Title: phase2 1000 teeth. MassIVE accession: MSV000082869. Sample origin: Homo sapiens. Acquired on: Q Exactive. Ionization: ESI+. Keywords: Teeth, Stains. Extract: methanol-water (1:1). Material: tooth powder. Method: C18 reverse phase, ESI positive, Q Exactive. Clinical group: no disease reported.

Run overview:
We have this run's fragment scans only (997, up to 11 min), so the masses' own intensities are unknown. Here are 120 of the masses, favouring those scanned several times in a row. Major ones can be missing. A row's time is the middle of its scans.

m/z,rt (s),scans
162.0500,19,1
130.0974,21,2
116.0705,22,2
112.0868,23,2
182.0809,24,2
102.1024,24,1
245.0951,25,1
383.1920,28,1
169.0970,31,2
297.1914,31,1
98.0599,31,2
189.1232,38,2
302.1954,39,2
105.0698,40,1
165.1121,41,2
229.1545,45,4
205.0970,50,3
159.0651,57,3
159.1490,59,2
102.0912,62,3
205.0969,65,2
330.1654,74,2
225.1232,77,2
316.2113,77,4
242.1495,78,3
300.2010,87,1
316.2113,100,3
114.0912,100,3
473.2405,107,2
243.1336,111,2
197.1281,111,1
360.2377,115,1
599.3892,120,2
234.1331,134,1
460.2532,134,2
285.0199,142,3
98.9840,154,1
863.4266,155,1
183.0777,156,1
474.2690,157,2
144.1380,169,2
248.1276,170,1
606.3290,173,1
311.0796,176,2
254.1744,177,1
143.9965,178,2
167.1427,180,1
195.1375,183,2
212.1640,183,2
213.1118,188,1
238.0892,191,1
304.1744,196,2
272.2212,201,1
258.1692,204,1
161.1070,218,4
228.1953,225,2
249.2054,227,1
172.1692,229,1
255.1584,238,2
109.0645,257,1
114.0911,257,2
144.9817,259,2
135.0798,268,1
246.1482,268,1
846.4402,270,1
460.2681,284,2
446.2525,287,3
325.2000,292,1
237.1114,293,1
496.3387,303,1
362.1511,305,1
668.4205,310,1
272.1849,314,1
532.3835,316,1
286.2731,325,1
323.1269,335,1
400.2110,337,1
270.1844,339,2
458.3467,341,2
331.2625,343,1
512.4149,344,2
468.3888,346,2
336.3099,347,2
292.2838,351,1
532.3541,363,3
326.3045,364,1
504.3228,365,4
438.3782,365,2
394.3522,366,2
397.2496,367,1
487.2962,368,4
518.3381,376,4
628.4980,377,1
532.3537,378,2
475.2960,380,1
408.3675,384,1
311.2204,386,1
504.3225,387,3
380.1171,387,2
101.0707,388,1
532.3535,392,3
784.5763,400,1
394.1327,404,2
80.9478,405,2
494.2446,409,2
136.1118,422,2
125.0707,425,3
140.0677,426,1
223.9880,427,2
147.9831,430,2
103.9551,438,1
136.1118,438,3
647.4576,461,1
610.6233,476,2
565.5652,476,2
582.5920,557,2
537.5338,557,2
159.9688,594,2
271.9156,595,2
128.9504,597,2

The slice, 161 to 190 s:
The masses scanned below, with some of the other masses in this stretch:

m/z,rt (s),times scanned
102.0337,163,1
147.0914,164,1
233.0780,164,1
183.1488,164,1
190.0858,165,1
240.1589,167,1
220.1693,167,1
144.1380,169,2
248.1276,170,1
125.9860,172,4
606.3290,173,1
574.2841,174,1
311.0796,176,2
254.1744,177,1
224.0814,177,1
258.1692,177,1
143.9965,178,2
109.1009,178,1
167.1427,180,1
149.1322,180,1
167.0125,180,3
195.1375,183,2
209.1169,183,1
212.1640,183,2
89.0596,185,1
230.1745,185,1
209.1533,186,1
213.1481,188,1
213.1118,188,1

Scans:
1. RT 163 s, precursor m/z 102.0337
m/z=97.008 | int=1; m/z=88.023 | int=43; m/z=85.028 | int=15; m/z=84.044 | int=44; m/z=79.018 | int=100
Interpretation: No annotation.

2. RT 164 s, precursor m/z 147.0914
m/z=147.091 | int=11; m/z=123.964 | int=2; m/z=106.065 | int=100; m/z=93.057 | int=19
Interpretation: The ion is C9H11N2+. Estimated probability 1.00.
Peak assignments: m/z 93.057 C6H7N+•; m/z 106.065 C7H8N+ loss of C2H3N; m/z 147.091 C9H11N2+ precursor

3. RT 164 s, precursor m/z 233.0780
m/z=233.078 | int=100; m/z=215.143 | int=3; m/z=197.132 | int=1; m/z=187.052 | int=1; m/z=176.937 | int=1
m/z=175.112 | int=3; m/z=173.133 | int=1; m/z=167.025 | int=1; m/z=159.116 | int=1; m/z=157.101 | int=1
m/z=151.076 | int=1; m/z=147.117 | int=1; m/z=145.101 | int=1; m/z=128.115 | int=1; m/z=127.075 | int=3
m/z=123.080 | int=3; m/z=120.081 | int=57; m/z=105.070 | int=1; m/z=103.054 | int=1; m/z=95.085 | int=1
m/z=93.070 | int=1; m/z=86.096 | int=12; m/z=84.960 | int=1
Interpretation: By mass alone: 86.096 C5H12N+. Possible markers: 86.096 (leucine or isoleucine immonium).

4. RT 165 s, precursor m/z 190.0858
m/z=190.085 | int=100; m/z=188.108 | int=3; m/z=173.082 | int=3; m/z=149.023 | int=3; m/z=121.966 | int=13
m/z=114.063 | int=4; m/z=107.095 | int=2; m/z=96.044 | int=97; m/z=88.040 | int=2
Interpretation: The ion is C11H12NO2+. Estimated probability 0.98.
Peak assignments: m/z 96.044 C5H6NO+ loss of C6H6O; m/z 190.085 C11H12NO2+ precursor

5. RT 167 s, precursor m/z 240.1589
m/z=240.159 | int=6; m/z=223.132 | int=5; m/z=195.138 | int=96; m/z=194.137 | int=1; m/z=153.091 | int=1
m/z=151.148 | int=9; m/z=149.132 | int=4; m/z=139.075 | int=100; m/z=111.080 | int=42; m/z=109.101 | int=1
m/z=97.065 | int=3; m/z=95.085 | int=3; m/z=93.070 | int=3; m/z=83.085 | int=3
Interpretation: The ion is C13H22NO3+. Estimated probability 0.99.
Peak assignments: m/z 111.080 C7H11O+; m/z 139.075 C8H11O2+; m/z 151.148 C11H19+ loss of C2H3NO3; m/z 195.138 C12H19O2+ loss of CH3NO; m/z 223.132 C13H19O3+ loss of NH3; m/z 240.159 C13H22NO3+ precursor

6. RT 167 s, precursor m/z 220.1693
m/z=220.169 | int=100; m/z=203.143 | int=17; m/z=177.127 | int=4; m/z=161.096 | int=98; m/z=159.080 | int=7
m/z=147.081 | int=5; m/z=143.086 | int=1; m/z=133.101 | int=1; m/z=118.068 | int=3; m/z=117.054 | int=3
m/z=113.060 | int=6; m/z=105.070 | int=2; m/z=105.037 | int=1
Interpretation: The ion is C14H22NO+. Estimated probability 1.00.
Peak assignments: m/z 147.081 C10H11O+ loss of C4H11N; m/z 161.096 C11H13O+ loss of C3H9N; m/z 177.127 C12H17O+ loss of C2H5N; m/z 203.143 C14H19O+ loss of NH3; m/z 220.169 C14H22NO+ precursor

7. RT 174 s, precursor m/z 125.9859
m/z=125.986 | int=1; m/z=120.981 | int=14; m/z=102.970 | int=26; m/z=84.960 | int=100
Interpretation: Reads as calcium adduct ion (CaC3H4NO2+). Estimated probability 0.65.

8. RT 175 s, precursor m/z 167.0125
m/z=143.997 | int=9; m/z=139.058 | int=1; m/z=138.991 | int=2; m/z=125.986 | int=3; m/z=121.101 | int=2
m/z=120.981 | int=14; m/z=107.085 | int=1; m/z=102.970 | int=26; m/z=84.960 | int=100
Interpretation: Reads as inorganic or metal-containing ion. Estimated probability 0.80.

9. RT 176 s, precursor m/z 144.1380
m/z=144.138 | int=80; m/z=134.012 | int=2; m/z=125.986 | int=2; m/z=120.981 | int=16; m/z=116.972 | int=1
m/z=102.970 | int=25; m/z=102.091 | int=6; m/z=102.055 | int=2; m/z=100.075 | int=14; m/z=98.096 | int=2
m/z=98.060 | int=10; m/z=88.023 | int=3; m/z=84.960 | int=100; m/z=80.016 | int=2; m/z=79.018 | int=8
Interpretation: The ion is C8H18NO+. A better scan would help confirm this. Some main peaks are unassigned, so the spectrum may be mixed.

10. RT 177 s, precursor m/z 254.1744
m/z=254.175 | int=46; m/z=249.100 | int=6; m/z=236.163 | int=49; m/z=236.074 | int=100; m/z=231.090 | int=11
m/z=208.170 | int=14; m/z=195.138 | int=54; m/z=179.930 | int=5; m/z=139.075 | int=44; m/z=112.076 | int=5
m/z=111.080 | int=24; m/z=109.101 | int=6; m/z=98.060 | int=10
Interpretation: The ion is C14H24NO3+. A better scan would help confirm this. Estimated probability 0.97.
Possible structures for C14H23NO3 [M+H]+ (probability): CC(C)C1CC(C2CC(C(C)C)C(=O)O2)NC1=O (0.07); Myxofacycline B, CCCCCCCc1cc(CCCC(=O)O)no1 (0.04); something else (0.89)
Peak assignments: m/z 98.060 C5H8NO+; m/z 109.101 C8H13+; m/z 111.080 C7H11O+; m/z 112.076 C6H10NO+; m/z 139.075 C8H11O2+; m/z 195.138 C12H19O2+ loss of C2H5NO; m/z 208.170 C13H22NO+ loss of CH2O2; m/z 236.163 C14H22NO2+ loss of H2O; m/z 254.175 C14H24NO3+ precursor

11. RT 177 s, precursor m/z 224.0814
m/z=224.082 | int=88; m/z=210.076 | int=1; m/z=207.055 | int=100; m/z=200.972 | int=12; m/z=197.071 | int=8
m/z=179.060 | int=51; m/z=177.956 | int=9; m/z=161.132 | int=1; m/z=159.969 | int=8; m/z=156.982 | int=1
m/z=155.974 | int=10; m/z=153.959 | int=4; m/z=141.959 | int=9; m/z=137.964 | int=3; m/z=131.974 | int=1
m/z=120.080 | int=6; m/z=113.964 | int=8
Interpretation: [M+H]+ of C13H9N3O, probably phenazine-1-carboxamide, NC(=O)c1cccc2nc3ccccc3nc12. Estimated probability 0.86. Likely class: Diazanaphthalenes.
Possible structures for C13H9N3O [M+H]+ (probability): phenazine-1-carboxamide, NC(=O)c1cccc2nc3ccccc3nc12 (0.86); something else (0.14)
Peak assignments: m/z 179.060 C12H7N2+ loss of CH3NO; m/z 197.071 C12H9N2O+ loss of HCN; m/z 207.055 C13H7N2O+ loss of NH3; m/z 224.082 C13H10N3O+ precursor

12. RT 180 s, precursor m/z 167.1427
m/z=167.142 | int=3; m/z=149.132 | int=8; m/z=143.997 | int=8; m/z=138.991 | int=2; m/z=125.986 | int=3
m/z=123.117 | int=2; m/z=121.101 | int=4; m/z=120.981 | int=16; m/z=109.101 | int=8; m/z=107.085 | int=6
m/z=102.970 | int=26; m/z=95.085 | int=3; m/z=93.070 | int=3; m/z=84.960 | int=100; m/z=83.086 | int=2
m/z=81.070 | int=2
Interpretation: The ion is C11H19O+. Some main peaks are unassigned, so the spectrum may be mixed.

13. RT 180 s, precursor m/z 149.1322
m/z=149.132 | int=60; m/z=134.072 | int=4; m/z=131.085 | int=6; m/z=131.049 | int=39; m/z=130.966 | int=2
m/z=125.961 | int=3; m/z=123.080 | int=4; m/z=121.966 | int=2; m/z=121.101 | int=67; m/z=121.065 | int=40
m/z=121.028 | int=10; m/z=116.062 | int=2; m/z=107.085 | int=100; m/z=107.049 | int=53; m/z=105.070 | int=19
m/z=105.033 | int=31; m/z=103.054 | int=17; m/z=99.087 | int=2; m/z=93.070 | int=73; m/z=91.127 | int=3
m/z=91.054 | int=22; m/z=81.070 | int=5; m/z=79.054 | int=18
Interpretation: The ion is C11H17+. A better scan would help confirm this. Estimated probability 0.98.
Peak assignments: m/z 79.054 C6H7+ loss of C5H10; m/z 81.070 C6H9+ loss of C5H8; m/z 91.054 C7H7+ loss of C4H10; m/z 93.070 C7H9+ loss of C4H8; m/z 105.070 C8H9+ loss of C3H8; m/z 107.085 C8H11+ loss of C3H6; m/z 121.101 C9H13+ loss of C2H4; m/z 149.132 C11H17+ precursor

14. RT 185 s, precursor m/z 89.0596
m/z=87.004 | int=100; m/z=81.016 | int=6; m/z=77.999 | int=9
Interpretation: Best ion formula, uncertain: C4H9O2+. A better scan would help confirm this.

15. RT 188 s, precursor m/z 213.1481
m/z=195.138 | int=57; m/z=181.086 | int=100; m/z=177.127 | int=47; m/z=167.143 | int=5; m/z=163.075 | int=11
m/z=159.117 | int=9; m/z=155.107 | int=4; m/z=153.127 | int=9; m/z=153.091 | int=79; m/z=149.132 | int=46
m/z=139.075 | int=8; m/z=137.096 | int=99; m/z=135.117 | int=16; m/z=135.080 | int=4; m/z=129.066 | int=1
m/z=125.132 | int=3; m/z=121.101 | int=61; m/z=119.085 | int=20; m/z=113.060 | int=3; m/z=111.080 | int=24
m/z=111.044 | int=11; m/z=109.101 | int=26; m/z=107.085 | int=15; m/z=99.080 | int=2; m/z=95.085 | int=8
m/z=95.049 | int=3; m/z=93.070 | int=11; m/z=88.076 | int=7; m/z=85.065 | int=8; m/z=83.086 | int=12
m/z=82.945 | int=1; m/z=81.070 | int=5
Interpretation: Likely formula C12H20O3 ([M+H]+, ion C12H21O3+). Estimated probability 0.96.
Peak assignments: m/z 81.070 C6H9+; m/z 83.086 C6H11+; m/z 85.065 C5H9O+; m/z 93.070 C7H9+; m/z 95.085 C7H11+; m/z 107.085 C8H11+; m/z 109.101 C8H13+; m/z 111.044 C6H7O2+; m/z 111.080 C7H11O+; m/z 119.085 C9H11+; m/z 121.101 C9H13+ loss of C3H8O3; m/z 135.080 C9H11O+; m/z 135.117 C10H15+ loss of C2H6O3; m/z 137.096 C9H13O+ loss of C3H8O2; m/z 139.075 C8H11O2+ loss of C4H10O; m/z 149.132 C11H17+ loss of CH2O2 + H2O; m/z 153.091 C9H13O2+ loss of C3H8O; m/z 153.127 C10H17O+ loss of C2H4O2; m/z 155.107 C9H15O2+ loss of C3H6O; m/z 159.117 C12H15+ loss of 3 H2O; m/z 167.143 C11H19O+ loss of CH2O2; m/z 177.127 C12H17O+ loss of 2 H2O; m/z 195.138 C12H19O2+ loss of H2O

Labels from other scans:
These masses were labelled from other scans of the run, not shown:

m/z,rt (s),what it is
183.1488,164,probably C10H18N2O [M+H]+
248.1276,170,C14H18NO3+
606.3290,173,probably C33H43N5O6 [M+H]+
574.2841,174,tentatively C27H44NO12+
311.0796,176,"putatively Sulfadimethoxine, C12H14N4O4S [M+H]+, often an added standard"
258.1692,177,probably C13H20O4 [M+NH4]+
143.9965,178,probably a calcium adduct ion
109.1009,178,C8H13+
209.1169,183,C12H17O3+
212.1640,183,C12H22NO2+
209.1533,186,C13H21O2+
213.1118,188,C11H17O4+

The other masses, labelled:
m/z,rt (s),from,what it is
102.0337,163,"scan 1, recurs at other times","no label (perhaps background, or a peak's tail)"
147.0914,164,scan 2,C9H11N2+
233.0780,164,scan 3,no label
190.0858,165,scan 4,C11H12NO2+
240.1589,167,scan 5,C13H22NO3+
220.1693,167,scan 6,C14H22NO+
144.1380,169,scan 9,probably C8H18NO+ (the spectrum may be mixed)
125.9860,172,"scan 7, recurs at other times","probably a calcium adduct ion (perhaps background, or a peak's tail)"
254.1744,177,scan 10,probably C14H24NO3+
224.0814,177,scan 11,"likely phenazine-1-carboxamide, C13H9N3O [M+H]+"
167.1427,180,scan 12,probably C11H19O+ (the spectrum may be mixed)
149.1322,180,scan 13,probably C11H17+
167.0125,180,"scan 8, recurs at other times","probably an inorganic or metal-containing ion (perhaps background, or a peak's tail)"
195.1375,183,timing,probably [M+H-H2O]+ of the molecule that gives 213.1481 (C12H20O3)
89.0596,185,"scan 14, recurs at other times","tentatively C4H9O2+ (perhaps background, or a peak's tail)"
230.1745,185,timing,probably [M+NH4]+ of the molecule that gives 213.1481 (C12H20O3)
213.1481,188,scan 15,probably C12H20O3 [M+H]+

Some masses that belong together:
- At 188 s, 3 masses probably come from one molecule, C12H20O3: 213.1481 [M+H]+, 230.1745 [M+NH4]+ and 195.1375 [M+H-H2O]+.